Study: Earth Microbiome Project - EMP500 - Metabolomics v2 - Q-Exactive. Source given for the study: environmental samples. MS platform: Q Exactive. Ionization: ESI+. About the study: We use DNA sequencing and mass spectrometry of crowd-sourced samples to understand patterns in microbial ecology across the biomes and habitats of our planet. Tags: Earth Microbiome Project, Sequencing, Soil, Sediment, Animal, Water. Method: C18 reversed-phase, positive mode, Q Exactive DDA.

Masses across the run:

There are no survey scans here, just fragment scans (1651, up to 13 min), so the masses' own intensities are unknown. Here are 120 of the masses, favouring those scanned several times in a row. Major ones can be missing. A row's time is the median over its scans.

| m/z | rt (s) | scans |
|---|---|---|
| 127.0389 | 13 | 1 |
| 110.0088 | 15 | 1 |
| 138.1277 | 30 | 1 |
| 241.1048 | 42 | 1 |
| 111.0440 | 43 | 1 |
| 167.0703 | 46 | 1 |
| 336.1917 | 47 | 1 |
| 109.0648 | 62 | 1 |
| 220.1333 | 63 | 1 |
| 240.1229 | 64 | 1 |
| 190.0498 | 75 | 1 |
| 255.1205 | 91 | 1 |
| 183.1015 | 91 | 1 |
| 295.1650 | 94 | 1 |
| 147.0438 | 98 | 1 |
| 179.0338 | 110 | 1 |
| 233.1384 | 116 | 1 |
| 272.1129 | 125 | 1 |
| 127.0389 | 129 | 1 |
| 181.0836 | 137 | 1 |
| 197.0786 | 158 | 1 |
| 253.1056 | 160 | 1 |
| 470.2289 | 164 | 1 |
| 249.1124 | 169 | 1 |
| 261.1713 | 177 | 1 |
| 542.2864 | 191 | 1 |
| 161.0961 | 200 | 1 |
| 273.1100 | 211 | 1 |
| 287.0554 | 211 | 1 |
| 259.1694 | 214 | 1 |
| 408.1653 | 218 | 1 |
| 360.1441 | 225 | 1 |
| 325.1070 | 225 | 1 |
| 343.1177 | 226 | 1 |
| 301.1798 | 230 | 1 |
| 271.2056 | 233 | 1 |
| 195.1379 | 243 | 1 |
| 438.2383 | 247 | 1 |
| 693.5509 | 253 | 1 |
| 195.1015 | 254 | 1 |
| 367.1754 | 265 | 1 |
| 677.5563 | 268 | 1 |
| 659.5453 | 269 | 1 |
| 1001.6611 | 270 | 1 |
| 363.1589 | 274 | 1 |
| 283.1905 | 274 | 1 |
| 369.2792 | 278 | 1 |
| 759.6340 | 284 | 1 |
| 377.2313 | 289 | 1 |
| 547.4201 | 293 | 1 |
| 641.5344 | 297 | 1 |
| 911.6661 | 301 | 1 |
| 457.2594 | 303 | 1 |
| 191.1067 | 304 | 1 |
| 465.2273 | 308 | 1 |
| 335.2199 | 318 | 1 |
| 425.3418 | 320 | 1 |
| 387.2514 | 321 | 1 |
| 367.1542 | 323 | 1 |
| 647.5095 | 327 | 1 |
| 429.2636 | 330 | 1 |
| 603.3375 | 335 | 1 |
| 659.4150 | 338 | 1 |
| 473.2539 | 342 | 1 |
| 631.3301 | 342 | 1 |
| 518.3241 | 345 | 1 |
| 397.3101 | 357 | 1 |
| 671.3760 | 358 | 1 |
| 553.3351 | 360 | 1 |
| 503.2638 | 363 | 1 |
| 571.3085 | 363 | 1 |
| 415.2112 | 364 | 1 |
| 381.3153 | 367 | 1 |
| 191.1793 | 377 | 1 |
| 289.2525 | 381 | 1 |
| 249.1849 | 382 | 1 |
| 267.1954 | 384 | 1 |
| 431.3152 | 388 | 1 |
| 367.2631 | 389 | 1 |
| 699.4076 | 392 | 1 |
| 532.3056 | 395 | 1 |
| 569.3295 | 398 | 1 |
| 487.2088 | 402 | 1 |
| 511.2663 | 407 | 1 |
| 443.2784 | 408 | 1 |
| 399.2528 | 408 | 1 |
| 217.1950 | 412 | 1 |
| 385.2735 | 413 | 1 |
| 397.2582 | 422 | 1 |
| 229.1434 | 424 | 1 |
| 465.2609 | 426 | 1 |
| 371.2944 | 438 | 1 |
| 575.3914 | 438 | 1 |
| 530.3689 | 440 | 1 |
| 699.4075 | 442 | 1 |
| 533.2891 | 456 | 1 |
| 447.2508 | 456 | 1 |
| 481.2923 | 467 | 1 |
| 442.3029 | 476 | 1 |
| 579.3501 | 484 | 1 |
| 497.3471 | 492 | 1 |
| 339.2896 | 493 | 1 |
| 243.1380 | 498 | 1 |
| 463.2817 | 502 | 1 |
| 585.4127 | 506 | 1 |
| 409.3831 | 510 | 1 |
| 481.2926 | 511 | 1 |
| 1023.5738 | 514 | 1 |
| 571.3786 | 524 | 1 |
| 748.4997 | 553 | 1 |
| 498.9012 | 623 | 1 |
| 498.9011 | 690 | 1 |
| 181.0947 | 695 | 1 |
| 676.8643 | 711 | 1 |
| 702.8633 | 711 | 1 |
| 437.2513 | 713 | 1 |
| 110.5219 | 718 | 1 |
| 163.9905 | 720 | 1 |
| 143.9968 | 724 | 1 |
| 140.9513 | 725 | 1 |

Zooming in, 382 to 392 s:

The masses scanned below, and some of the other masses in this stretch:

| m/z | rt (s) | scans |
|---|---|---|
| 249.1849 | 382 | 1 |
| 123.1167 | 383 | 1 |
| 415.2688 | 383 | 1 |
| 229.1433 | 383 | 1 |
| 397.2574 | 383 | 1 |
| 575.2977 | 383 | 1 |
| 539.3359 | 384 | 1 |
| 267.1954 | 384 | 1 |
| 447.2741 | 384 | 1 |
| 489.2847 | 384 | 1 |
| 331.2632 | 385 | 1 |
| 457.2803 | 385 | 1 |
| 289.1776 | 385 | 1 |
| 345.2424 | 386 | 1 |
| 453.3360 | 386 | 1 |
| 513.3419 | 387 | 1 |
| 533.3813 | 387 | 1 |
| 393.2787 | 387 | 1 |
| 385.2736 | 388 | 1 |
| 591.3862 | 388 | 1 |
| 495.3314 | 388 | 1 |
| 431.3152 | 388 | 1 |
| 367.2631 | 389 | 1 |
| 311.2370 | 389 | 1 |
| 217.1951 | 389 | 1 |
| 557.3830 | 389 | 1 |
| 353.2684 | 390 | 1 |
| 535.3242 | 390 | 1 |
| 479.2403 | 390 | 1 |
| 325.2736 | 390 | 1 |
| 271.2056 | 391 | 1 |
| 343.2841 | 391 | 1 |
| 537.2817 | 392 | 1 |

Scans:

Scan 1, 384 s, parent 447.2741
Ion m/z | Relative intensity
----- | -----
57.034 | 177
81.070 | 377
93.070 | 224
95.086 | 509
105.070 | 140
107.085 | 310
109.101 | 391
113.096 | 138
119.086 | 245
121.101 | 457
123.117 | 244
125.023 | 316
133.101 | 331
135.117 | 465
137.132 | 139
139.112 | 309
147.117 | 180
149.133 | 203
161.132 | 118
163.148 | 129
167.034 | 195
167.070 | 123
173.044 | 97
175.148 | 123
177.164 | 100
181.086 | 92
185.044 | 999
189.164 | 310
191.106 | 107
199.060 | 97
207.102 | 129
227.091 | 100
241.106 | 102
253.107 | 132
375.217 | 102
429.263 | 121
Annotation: Ion formula C26H39O6+; adduct and structure open. Estimated probability 0.99.
Assigned peaks:
  57.034 C3H5O+
  81.070 C6H9+
  93.070 C7H9+
  95.086 C7H11+
  105.070 C8H9+
  107.085 C8H11+
  109.101 C8H13+
  113.096 C7H13O+
  119.086 C9H11+
  123.117 C9H15+
  125.023 C6H5O3+
  137.132 C10H17+
  139.112 C9H15O+
  147.117 C11H15+
  149.133 C11H17+
  161.132 C12H17+
  163.148 C12H19+
  167.034 C8H7O4+
  167.070 C9H11O3+
  173.044 C7H9O5+
  175.148 C13H19+
  177.164 C13H21+
  181.086 C10H13O3+
  185.044 C8H9O5+
  189.164 C14H21+
  191.106 C12H15O2+
  199.060 C9H11O5+
  207.102 C12H15O3+
  227.091 C11H15O5+
  241.106 C12H17O5+
  253.107 C13H17O5+
  375.217 C22H31O5+ (loss of C4H8O)
  429.263 C26H37O5+ (loss of H2O)

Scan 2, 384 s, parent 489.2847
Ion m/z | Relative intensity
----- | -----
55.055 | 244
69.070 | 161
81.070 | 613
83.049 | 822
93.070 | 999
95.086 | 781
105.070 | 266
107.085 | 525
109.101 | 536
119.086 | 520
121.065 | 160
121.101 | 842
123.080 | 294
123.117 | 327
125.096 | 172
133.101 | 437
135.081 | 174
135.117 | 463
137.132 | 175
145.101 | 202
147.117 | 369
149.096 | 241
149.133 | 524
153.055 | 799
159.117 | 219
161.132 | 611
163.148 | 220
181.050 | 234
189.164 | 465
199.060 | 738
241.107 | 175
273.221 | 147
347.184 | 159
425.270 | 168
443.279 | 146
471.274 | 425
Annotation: Ion formula C28H41O7+; adduct and structure open. Estimated probability 1.00. Likely class: Prenol lipids.
Assigned peaks:
  55.055 C4H7+
  69.070 C5H9+
  81.070 C6H9+
  83.049 C5H7O+
  93.070 C7H9+
  95.086 C7H11+
  105.070 C8H9+
  107.085 C8H11+
  109.101 C8H13+
  119.086 C9H11+
  121.065 C8H9O+
  123.080 C8H11O+
  123.117 C9H15+
  125.096 C8H13O+
  135.081 C9H11O+
  137.132 C10H17+
  147.117 C11H15+
  149.096 C10H13O+
  149.133 C11H17+
  153.055 C8H9O3+
  161.132 C12H17+
  163.148 C12H19+
  181.050 C9H9O4+
  189.164 C14H21+
  199.060 C9H11O5+
  241.107 C12H17O5+
  273.221 C19H29O+
  347.184 C20H27O5+
  425.270 C27H37O4+ (loss of CH2O2 + H2O)
  443.279 C27H39O5+ (loss of CH2O2)
  471.274 C28H39O6+ (loss of H2O)

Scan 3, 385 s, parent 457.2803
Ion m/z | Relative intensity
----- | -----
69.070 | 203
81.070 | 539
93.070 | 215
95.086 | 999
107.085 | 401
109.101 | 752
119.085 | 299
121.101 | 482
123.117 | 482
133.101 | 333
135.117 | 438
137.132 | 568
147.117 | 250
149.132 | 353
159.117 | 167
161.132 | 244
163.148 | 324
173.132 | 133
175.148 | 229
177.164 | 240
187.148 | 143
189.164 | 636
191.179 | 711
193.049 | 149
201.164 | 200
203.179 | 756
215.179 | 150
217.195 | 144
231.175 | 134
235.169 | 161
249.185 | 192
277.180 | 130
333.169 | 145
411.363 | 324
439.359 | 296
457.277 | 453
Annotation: Candidate ion formulas, none certain: C24H41O8+ 0.35. Low-mass fragments fit 173.132 C13H17+, 163.148 C12H19+, 161.132 C12H17+, 149.132 C11H17+, 147.117 C11H15+, 137.132 C10H17+, 123.117 C9H15+, 119.085 C9H11+, 109.101 C8H13+, 107.085 C8H11+, 95.086 C7H11+, 93.070 C7H9+, 81.070 C6H9+, 69.070 C5H9+.

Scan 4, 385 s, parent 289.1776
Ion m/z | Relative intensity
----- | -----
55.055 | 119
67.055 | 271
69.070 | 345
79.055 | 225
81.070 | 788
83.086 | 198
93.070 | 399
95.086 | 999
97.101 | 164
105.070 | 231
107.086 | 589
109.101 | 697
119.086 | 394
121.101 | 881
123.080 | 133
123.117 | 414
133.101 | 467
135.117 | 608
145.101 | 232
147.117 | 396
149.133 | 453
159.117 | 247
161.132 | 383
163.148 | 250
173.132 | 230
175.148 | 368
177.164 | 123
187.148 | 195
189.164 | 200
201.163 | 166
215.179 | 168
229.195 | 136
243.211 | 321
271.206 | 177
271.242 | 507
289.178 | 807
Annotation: Low-mass fragments fit 163.148 C12H19+, 161.132 C12H17+, 149.133 C11H17+, 147.117 C11H15+, 123.117 C9H15+, 123.080 C8H11O+, 119.086 C9H11+, 109.101 C8H13+, 107.086 C8H11+, 105.070 C8H9+, 97.101 C7H13+, 95.086 C7H11+, 93.070 C7H9+, 83.086 C6H11+, 81.070 C6H9+, 79.055 C6H7+, 69.070 C5H9+, 67.055 C5H7+.

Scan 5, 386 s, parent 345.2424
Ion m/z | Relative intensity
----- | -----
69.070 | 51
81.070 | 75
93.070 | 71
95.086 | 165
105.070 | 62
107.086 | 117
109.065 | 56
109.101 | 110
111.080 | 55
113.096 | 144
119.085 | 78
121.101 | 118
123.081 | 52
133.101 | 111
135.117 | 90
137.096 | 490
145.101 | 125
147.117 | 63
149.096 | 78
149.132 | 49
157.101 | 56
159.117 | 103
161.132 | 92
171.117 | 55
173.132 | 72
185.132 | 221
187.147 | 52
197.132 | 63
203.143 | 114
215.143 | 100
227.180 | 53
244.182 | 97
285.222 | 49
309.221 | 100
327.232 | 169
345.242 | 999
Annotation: Ion formula C22H33O3+; adduct and structure open. Estimated probability 1.00.
Assigned peaks:
  69.070 C5H9+
  81.070 C6H9+
  93.070 C7H9+
  95.086 C7H11+
  105.070 C8H9+
  107.086 C8H11+
  109.065 C7H9O+
  109.101 C8H13+
  111.080 C7H11O+
  113.096 C7H13O+
  119.085 C9H11+
  123.081 C8H11O+
  137.096 C9H13O+
  147.117 C11H15+
  149.096 C10H13O+
  149.132 C11H17+
  157.101 C12H13+
  161.132 C12H17+
  171.117 C13H15+
  173.132 C13H17+
  185.132 C14H17+
  197.132 C15H17+
  203.143 C14H19O+
  215.143 C15H19O+
  227.180 C17H23+
  244.182 C17H24O+•
  285.222 C20H29O+ (loss of C2H4O2)
  309.221 C22H29O+ (loss of 2 H2O)
  327.232 C22H31O2+ (loss of H2O)
  345.242 C22H33O3+ (precursor)
Candidates, with the chance of each:
  CC(=O)C1(O)CCC2C3CC(O)C4(C)CC(=O)CCC4(C)C3CCC21C as [M+H-H2O]+: 7%
  Medrysone, CC(=O)C1CCC2C3CC(C)C4=CC(=O)CCC4(C)C3C(O)CC12C as [M+H]+: 3%
  not listed: 90%

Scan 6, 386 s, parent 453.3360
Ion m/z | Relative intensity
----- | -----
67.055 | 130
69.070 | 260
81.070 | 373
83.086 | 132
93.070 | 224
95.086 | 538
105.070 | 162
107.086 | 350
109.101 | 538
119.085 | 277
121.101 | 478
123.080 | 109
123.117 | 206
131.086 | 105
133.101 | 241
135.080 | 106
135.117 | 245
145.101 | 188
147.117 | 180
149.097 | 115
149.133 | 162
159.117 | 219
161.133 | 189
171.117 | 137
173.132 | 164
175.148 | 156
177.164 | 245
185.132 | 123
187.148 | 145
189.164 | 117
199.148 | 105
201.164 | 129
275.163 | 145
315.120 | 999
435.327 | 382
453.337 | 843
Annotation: Ion formula C30H45O3+; adduct and structure open. Estimated probability 1.00. Likely class: Prenol lipids.
Assigned peaks:
  67.055 C5H7+
  69.070 C5H9+
  81.070 C6H9+
  83.086 C6H11+
  93.070 C7H9+
  95.086 C7H11+
  105.070 C8H9+
  107.086 C8H11+
  109.101 C8H13+
  119.085 C9H11+
  123.080 C8H11O+
  123.117 C9H15+
  131.086 C10H11+
  135.080 C9H11O+
  147.117 C11H15+
  149.097 C10H13O+
  149.133 C11H17+
  161.133 C12H17+
  171.117 C13H15+
  173.132 C13H17+
  175.148 C13H19+
  177.164 C13H21+
  185.132 C14H17+
  187.148 C14H19+
  189.164 C14H21+
  199.148 C15H19+
  201.164 C15H21+
  453.337 C30H45O3+ (precursor)

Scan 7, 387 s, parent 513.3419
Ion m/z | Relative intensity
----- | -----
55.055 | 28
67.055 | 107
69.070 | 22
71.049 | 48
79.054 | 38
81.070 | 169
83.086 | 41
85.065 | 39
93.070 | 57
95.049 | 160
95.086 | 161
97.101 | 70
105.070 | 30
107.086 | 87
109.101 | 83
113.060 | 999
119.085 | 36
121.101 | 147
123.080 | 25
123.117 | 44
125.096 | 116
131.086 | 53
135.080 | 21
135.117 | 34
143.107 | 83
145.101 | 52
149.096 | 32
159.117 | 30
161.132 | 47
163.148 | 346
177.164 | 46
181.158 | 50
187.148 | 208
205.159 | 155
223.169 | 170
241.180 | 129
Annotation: Ion formula C28H49O8+; adduct and structure open. Estimated probability 0.97.
Assigned peaks:
  67.055 C5H7+
  71.049 C4H7O+
  81.070 C6H9+
  83.086 C6H11+
  93.070 C7H9+
  95.049 C6H7O+
  95.086 C7H11+
  97.101 C7H13+
  107.086 C8H11+
  109.101 C8H13+
  113.060 C6H9O2+
  123.117 C9H15+
  125.096 C8H13O+
  131.086 C10H11+
  143.107 C8H15O2+
  161.132 C12H17+
  163.148 C12H19+
  177.164 C13H21+
  181.158 C12H21O+
  187.148 C14H19+
  205.159 C14H21O+
  223.169 C14H23O2+
  241.180 C14H25O3+

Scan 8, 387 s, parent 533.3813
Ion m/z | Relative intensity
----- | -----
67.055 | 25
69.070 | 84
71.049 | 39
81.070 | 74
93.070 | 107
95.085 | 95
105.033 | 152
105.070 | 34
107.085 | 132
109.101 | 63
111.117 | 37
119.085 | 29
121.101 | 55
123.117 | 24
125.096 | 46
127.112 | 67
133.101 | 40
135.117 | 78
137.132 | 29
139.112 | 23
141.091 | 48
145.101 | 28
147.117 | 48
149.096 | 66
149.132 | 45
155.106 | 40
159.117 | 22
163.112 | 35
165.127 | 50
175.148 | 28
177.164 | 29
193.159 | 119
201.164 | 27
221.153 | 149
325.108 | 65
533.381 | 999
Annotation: Candidate ion formulas, none certain: C30H54NaO6+ 0.11. Low-mass fragments fit 165.127 C11H17O+, 163.112 C11H15O+, 155.106 C9H15O2+, 149.132 C11H17+, 149.096 C10H13O+, 147.117 C11H15+, 141.091 C8H13O2+, 139.112 C9H15O+, 137.132 C10H17+, 127.112 C8H15O+, 125.096 C8H13O+, 123.117 C9H15+, 119.085 C9H11+, 111.117 C8H15+, 109.101 C8H13+, 107.085 C8H11+, 105.070 C8H9+, 95.085 C7H11+, 93.070 C7H9+, 81.070 C6H9+, 71.049 C4H7O+, 69.070 C5H9+, 67.055 C5H7+.

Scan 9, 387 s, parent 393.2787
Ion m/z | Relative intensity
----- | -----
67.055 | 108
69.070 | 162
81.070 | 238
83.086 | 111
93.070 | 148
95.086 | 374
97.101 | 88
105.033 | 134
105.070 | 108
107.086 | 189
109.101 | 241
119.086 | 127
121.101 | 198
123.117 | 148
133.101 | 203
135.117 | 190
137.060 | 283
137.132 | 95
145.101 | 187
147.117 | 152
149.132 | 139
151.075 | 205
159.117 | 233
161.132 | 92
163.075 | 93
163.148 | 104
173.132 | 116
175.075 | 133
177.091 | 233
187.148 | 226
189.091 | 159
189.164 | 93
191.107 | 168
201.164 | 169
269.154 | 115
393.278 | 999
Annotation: Best ion formula, uncertain: C27H37O2+. May be an in-source fragment. Estimated probability 0.72.
Assigned peaks:
  67.055 C5H7+
  69.070 C5H9+
  81.070 C6H9+
  83.086 C6H11+
  93.070 C7H9+
  95.086 C7H11+
  97.101 C7H13+
  105.033 C7H5O+
  105.070 C8H9+
  107.086 C8H11+
  109.101 C8H13+
  119.086 C9H11+
  123.117 C9H15+
  137.060 C8H9O2+
  137.132 C10H17+
  147.117 C11H15+
  149.132 C11H17+
  151.075 C9H11O2+
  161.132 C12H17+
  163.075 C10H11O2+
  163.148 C12H19+
  173.132 C13H17+
  175.075 C11H11O2+
  177.091 C11H13O2+
  187.148 C14H19+
  189.091 C12H13O2+
  189.164 C14H21+
  191.107 C12H15O2+
  201.164 C15H21+
  269.154 C18H21O2+
  393.278 C27H37O2+ (precursor)

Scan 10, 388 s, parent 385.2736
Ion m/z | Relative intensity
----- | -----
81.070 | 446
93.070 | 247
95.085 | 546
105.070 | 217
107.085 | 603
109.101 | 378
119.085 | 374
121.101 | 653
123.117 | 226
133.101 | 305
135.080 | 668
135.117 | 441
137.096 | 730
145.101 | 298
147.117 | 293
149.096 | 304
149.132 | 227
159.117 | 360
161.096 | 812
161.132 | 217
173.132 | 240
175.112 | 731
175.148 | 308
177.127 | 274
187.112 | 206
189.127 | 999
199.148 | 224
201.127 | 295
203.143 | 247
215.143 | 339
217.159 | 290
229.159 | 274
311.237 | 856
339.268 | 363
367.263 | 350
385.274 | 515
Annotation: Level 3: related to the [M+H]+ ion of a known compound, CC(C(=O)O)C1CCC2(C)C3C(=O)C=C4C(CCC(=O)C4(C)C)C3(C)CCC12C, with -O (-15.9949 Da). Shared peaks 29, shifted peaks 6. So [M+H]+ of C25H36O3. Most simply one oxygen fewer (a deoxy form), position undetermined. The link is tentative.
Assigned peaks:
  81.070 C6H9+
  93.070 C7H9+
  95.085 C7H11+
  105.070 C8H9+
  107.085 C8H11+
  109.101 C8H13+
  119.085 C9H11+
  123.117 C9H15+
  135.080 C9H11O+
  137.096 C9H13O+
  147.117 C11H15+
  149.096 C10H13O+
  161.096 C11H13O+
  161.132 C12H17+
  173.132 C13H17+
  175.112 C12H15O+
  175.148 C13H19+
  177.127 C12H17O+
  187.112 C13H15O+
  189.127 C13H17O+
  199.148 C15H19+
  203.143 C14H19O+
  215.143 C15H19O+
  311.237 C22H31O+ (loss of C3H6O2)
  339.268 C24H35O+ (loss of CH2O2)
  367.263 C25H35O2+ (loss of H2O)
  385.274 C25H37O3+ (precursor)

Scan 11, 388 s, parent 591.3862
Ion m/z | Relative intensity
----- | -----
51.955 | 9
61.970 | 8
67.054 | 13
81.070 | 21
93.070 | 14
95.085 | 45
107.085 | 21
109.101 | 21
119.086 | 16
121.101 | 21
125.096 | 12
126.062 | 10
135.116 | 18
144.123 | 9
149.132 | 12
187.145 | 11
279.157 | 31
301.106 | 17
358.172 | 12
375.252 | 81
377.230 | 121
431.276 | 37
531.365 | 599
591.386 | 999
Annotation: C32H56NaO8+; most likely C32H56O8 as [M+Na]+. No structure assigned. Estimated probability 0.93. Likely class: Prenol lipids.
Assigned peaks:
  95.085 C7H11+
  279.157 C14H24NaO4+
  375.252 C23H35O4+
  377.230 C20H34NaO5+
  431.276 C24H40NaO5+
  531.365 C30H52NaO6+ (loss of C2H4O2)
  591.386 C32H56NaO8+ (precursor)

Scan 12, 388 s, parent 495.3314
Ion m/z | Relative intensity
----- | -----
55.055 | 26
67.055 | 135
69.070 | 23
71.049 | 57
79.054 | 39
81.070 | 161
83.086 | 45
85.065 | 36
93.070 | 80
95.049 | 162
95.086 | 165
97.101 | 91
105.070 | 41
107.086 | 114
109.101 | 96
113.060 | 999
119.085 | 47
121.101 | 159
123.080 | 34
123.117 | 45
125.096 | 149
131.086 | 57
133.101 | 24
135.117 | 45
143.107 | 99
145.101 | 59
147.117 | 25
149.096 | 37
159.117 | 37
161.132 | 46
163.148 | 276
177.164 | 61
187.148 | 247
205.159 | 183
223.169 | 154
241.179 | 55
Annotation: Ion formula C28H47O7+; adduct and structure open. Estimated probability 0.91.
Assigned peaks:
  67.055 C5H7+
  71.049 C4H7O+
  81.070 C6H9+
  83.086 C6H11+
  93.070 C7H9+
  95.049 C6H7O+
  95.086 C7H11+
  97.101 C7H13+
  105.070 C8H9+
  107.086 C8H11+
  109.101 C8H13+
  113.060 C6H9O2+
  119.085 C9H11+
  123.117 C9H15+
  125.096 C8H13O+
  131.086 C10H11+
  143.107 C8H15O2+
  161.132 C12H17+
  163.148 C12H19+
  177.164 C13H21+
  187.148 C14H19+
  205.159 C14H21O+
  223.169 C14H23O2+
  241.179 C14H25O3+

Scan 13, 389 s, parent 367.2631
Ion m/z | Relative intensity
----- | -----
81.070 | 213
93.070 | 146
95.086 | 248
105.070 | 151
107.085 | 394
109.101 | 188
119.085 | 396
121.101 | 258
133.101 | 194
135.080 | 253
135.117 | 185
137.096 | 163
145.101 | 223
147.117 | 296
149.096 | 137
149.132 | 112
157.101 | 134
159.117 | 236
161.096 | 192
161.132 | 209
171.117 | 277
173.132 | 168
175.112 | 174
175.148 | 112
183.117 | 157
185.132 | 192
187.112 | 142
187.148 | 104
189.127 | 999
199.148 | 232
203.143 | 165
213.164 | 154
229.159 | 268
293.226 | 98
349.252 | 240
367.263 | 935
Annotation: Comes out with scan 10, and the two masses fit one molecule, C25H36O3, as [M+H]+ there and [M+H-H2O]+ here. The ion is then C25H35O2+.
Assigned peaks:
  81.070 C6H9+
  93.070 C7H9+
  95.086 C7H11+
  105.070 C8H9+
  107.085 C8H11+
  109.101 C8H13+
  119.085 C9H11+
  135.080 C9H11O+
  137.096 C9H13O+
  147.117 C11H15+
  149.096 C10H13O+
  149.132 C11H17+
  157.101 C12H13+
  161.096 C11H13O+
  161.132 C12H17+
  171.117 C13H15+
  173.132 C13H17+
  175.112 C12H15O+
  175.148 C13H19+
  183.117 C14H15+
  185.132 C14H17+
  187.112 C13H15O+
  187.148 C14H19+
  189.127 C13H17O+
  199.148 C15H19+
  203.143 C14H19O+
  213.164 C16H21+
  229.159 C16H21O+
  293.226 C22H29+ (loss of C3H6O2)
  349.252 C25H33O+ (loss of H2O)
  367.263 C25H35O2+ (precursor)

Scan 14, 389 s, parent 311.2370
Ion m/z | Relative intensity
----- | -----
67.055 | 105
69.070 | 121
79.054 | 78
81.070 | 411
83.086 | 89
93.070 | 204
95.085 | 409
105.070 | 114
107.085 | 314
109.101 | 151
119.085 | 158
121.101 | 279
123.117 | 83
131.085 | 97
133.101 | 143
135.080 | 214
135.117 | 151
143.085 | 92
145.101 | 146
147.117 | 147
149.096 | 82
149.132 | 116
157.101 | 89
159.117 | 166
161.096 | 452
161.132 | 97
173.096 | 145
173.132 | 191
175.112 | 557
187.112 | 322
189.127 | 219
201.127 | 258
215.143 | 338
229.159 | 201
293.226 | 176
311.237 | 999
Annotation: Ion formula C22H31O+; adduct and structure open. Estimated probability 0.99.
Assigned peaks:
  67.055 C5H7+
  69.070 C5H9+
  79.054 C6H7+
  81.070 C6H9+
  83.086 C6H11+
  93.070 C7H9+
  95.085 C7H11+
  105.070 C8H9+
  107.085 C8H11+
  109.101 C8H13+
  119.085 C9H11+
  123.117 C9H15+
  131.085 C10H11+
  135.080 C9H11O+
  143.085 C11H11+
  147.117 C11H15+
  149.096 C10H13O+
  149.132 C11H17+
  157.101 C12H13+
  161.096 C11H13O+
  161.132 C12H17+
  173.096 C12H13O+
  173.132 C13H17+
  175.112 C12H15O+
  187.112 C13H15O+
  189.127 C13H17O+
  201.127 C14H17O+
  215.143 C15H19O+ (loss of C7H12)
  229.159 C16H21O+ (loss of C6H10)
  293.226 C22H29+ (loss of H2O)
  311.237 C22H31O+ (precursor)

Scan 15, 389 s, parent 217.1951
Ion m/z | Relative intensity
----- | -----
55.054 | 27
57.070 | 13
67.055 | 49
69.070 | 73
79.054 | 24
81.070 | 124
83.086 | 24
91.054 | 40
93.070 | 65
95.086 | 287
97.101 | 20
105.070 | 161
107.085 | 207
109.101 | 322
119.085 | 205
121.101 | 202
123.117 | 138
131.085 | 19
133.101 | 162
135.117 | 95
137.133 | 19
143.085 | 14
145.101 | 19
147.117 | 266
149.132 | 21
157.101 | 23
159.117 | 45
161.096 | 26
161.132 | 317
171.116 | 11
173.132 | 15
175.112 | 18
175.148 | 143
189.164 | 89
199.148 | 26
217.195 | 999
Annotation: Ion formula C16H25+; adduct and structure open. Estimated probability 1.00.
Assigned peaks:
  55.054 C4H7+
  57.070 C4H9+
  67.055 C5H7+
  69.070 C5H9+
  79.054 C6H7+
  81.070 C6H9+
  83.086 C6H11+
  91.054 C7H7+
  93.070 C7H9+
  95.086 C7H11+
  97.101 C7H13+
  105.070 C8H9+
  107.085 C8H11+
  109.101 C8H13+
  119.085 C9H11+ (loss of C7H14)
  123.117 C9H15+ (loss of C7H10)
  131.085 C10H11+ (loss of C6H14)
  137.133 C10H17+ (loss of C6H8)
  147.117 C11H15+ (loss of C5H10)
  149.132 C11H17+ (loss of C5H8)
  161.132 C12H17+ (loss of C4H8)
  173.132 C13H17+ (loss of C3H8)
  175.148 C13H19+ (loss of C3H6)
  189.164 C14H21+ (loss of C2H4)
  217.195 C16H25+ (precursor)

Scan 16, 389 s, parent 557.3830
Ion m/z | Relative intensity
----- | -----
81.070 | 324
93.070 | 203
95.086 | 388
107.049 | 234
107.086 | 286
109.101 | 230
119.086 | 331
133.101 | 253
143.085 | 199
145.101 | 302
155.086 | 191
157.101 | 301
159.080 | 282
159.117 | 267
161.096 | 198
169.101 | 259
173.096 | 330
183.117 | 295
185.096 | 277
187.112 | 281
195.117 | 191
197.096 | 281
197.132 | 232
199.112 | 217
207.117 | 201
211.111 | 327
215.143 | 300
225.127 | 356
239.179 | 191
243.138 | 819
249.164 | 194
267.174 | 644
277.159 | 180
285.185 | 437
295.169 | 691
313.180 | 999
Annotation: Best ion formula, uncertain: C34H53O6+. Estimated probability 0.83.
Assigned peaks:
  81.070 C6H9+
  93.070 C7H9+
  95.086 C7H11+
  107.049 C7H7O+
  107.086 C8H11+
  109.101 C8H13+
  119.086 C9H11+
  143.085 C11H11+
  155.086 C12H11+
  157.101 C12H13+
  159.080 C11H11O+
  161.096 C11H13O+
  169.101 C13H13+
  173.096 C12H13O+
  183.117 C14H15+
  185.096 C13H13O+
  187.112 C13H15O+
  195.117 C15H15+
  197.096 C14H13O+
  197.132 C15H17+
  199.112 C14H15O+
  207.117 C16H15+
  211.111 C15H15O+
  215.143 C15H19O+
  225.127 C16H17O+
  239.179 C18H23+
  243.138 C16H19O2+
  249.164 C19H21+
  267.174 C19H23O+
  277.159 C20H21O+
  285.185 C19H25O2+
  295.169 C20H23O2+
  313.180 C20H25O3+

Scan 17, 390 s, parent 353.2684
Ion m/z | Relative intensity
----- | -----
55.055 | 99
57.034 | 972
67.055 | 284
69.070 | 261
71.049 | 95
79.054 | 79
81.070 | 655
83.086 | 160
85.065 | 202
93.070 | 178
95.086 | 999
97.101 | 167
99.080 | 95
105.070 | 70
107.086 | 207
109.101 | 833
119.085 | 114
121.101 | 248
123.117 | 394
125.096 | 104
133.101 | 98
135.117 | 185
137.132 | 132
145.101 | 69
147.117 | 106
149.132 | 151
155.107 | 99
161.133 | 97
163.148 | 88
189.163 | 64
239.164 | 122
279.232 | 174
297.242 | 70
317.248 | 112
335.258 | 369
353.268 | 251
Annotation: Tentatively the lipid MG 18:3 (C21H36O4, [M+H]+). Estimated probability 0.55.
Assigned peaks:
  55.055 C4H7+
  57.034 C3H5O+
  67.055 C5H7+
  69.070 C5H9+
  71.049 C4H7O+
  79.054 C6H7+
  81.070 C6H9+
  83.086 C6H11+
  85.065 C5H9O+
  93.070 C7H9+
  95.086 C7H11+
  97.101 C7H13+
  99.080 C6H11O+
  105.070 C8H9+
  107.086 C8H11+
  109.101 C8H13+
  119.085 C9H11+
  123.117 C9H15+
  125.096 C8H13O+
  137.132 C10H17+
  147.117 C11H15+
  149.132 C11H17+
  155.107 C9H15O2+
  161.133 C12H17+
  163.148 C12H19+
  189.163 C14H21+
  239.164 C14H23O3+
  279.232 C18H31O2+ (loss of C3H6O2)
  297.242 C18H33O3+ (loss of C3H4O)
  317.248 C21H33O2+ (loss of 2 H2O)
  335.258 C21H35O3+ (loss of H2O)
  353.268 C21H37O4+ (precursor)

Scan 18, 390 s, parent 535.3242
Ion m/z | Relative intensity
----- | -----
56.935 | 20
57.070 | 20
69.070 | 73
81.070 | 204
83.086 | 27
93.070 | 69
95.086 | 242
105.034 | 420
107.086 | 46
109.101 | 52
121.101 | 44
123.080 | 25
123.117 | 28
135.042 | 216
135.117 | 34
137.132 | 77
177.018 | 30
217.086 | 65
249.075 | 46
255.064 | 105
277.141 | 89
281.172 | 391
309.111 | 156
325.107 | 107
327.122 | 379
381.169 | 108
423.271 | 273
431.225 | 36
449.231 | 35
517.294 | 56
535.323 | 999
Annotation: Ion formula C28H48NaO8+; adduct and structure open. Another ion of the same compound would help confirm this. Estimated probability 0.95.
Assigned peaks:
  57.070 C4H9+
  69.070 C5H9+
  81.070 C6H9+
  83.086 C6H11+
  93.070 C7H9+
  95.086 C7H11+
  105.034 C7H5O+
  107.086 C8H11+
  109.101 C8H13+
  123.080 C8H11O+
  123.117 C9H15+
  135.042 C6H8NaO2+
  137.132 C10H17+
  177.018 C9H5O4+
  217.086 C13H13O3+
  249.075 C13H13O5+
  277.141 C14H22NaO4+
  281.172 C14H26NaO4+
  423.271 C22H40NaO6+
  535.323 C28H48NaO8+ (precursor)

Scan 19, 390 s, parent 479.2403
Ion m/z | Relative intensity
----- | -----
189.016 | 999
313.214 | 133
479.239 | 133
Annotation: C27H36NaO6+; most likely C27H36O6 as [M+Na]+. No structure assigned. Estimated probability 0.73.
Assigned peaks:
  189.016 C8H6NaO4+
  313.214 C19H30NaO2+
  479.239 C27H36NaO6+ (precursor)

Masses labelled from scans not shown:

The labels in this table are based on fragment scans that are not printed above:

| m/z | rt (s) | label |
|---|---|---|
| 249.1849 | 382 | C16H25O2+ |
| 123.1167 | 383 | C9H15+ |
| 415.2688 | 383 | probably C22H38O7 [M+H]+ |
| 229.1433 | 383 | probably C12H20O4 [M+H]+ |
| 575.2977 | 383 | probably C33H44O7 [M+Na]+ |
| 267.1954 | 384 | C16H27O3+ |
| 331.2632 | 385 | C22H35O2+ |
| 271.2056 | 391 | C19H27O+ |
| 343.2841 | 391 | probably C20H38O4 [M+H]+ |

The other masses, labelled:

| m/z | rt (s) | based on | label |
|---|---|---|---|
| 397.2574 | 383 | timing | probably [M+H-H2O]+ of the molecule that gives 415.2688 (C22H38O7) |
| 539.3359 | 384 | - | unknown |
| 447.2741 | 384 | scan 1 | C26H39O6+ |
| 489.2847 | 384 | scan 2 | C28H41O7+ |
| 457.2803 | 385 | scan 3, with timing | probably [2M+H]+ of the molecule that gives 229.1433 (C12H20O4) |
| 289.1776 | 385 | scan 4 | unknown |
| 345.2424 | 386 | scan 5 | C22H33O3+ |
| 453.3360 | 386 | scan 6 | C30H45O3+ |
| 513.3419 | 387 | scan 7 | C28H49O8+ |
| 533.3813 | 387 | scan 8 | unknown |
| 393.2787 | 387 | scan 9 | tentatively C27H37O2+ |
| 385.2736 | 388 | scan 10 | probably C25H36O3 [M+H]+ |
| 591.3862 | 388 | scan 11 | probably C32H56O8 [M+Na]+ |
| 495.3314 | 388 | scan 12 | C28H47O7+ |
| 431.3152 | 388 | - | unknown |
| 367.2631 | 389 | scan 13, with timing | probably [M+H-H2O]+ of the molecule that gives 385.2736 (C25H36O3) |
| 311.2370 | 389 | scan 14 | C22H31O+ |
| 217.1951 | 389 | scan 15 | C16H25+ |
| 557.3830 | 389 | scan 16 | tentatively C34H53O6+ |
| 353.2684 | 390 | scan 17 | tentatively MG 18:3, C21H36O4 [M+H]+ |
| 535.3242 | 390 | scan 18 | probably C28H48NaO8+ |
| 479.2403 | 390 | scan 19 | probably C27H36O6 [M+Na]+ |
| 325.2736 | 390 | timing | probably [M+H-H2O]+ of the molecule that gives 343.2841 (C20H38O4) |
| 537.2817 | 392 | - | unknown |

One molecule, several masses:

- At 383 s, 2 masses probably come from one molecule, C22H38O7: 415.2688 [M+H]+ and 397.2574 [M+H-H2O]+.
- At 383 s, 2 masses probably come from one molecule, C12H20O4: 229.1433 [M+H]+ and 457.2803 [2M+H]+.
- At 388 s, 2 masses probably come from one molecule, C25H36O3: 385.2736 [M+H]+ and 367.2631 [M+H-H2O]+.
- At 391 s, 2 masses probably come from one molecule, C20H38O4: 343.2841 [M+H]+ and 325.2736 [M+H-H2O]+.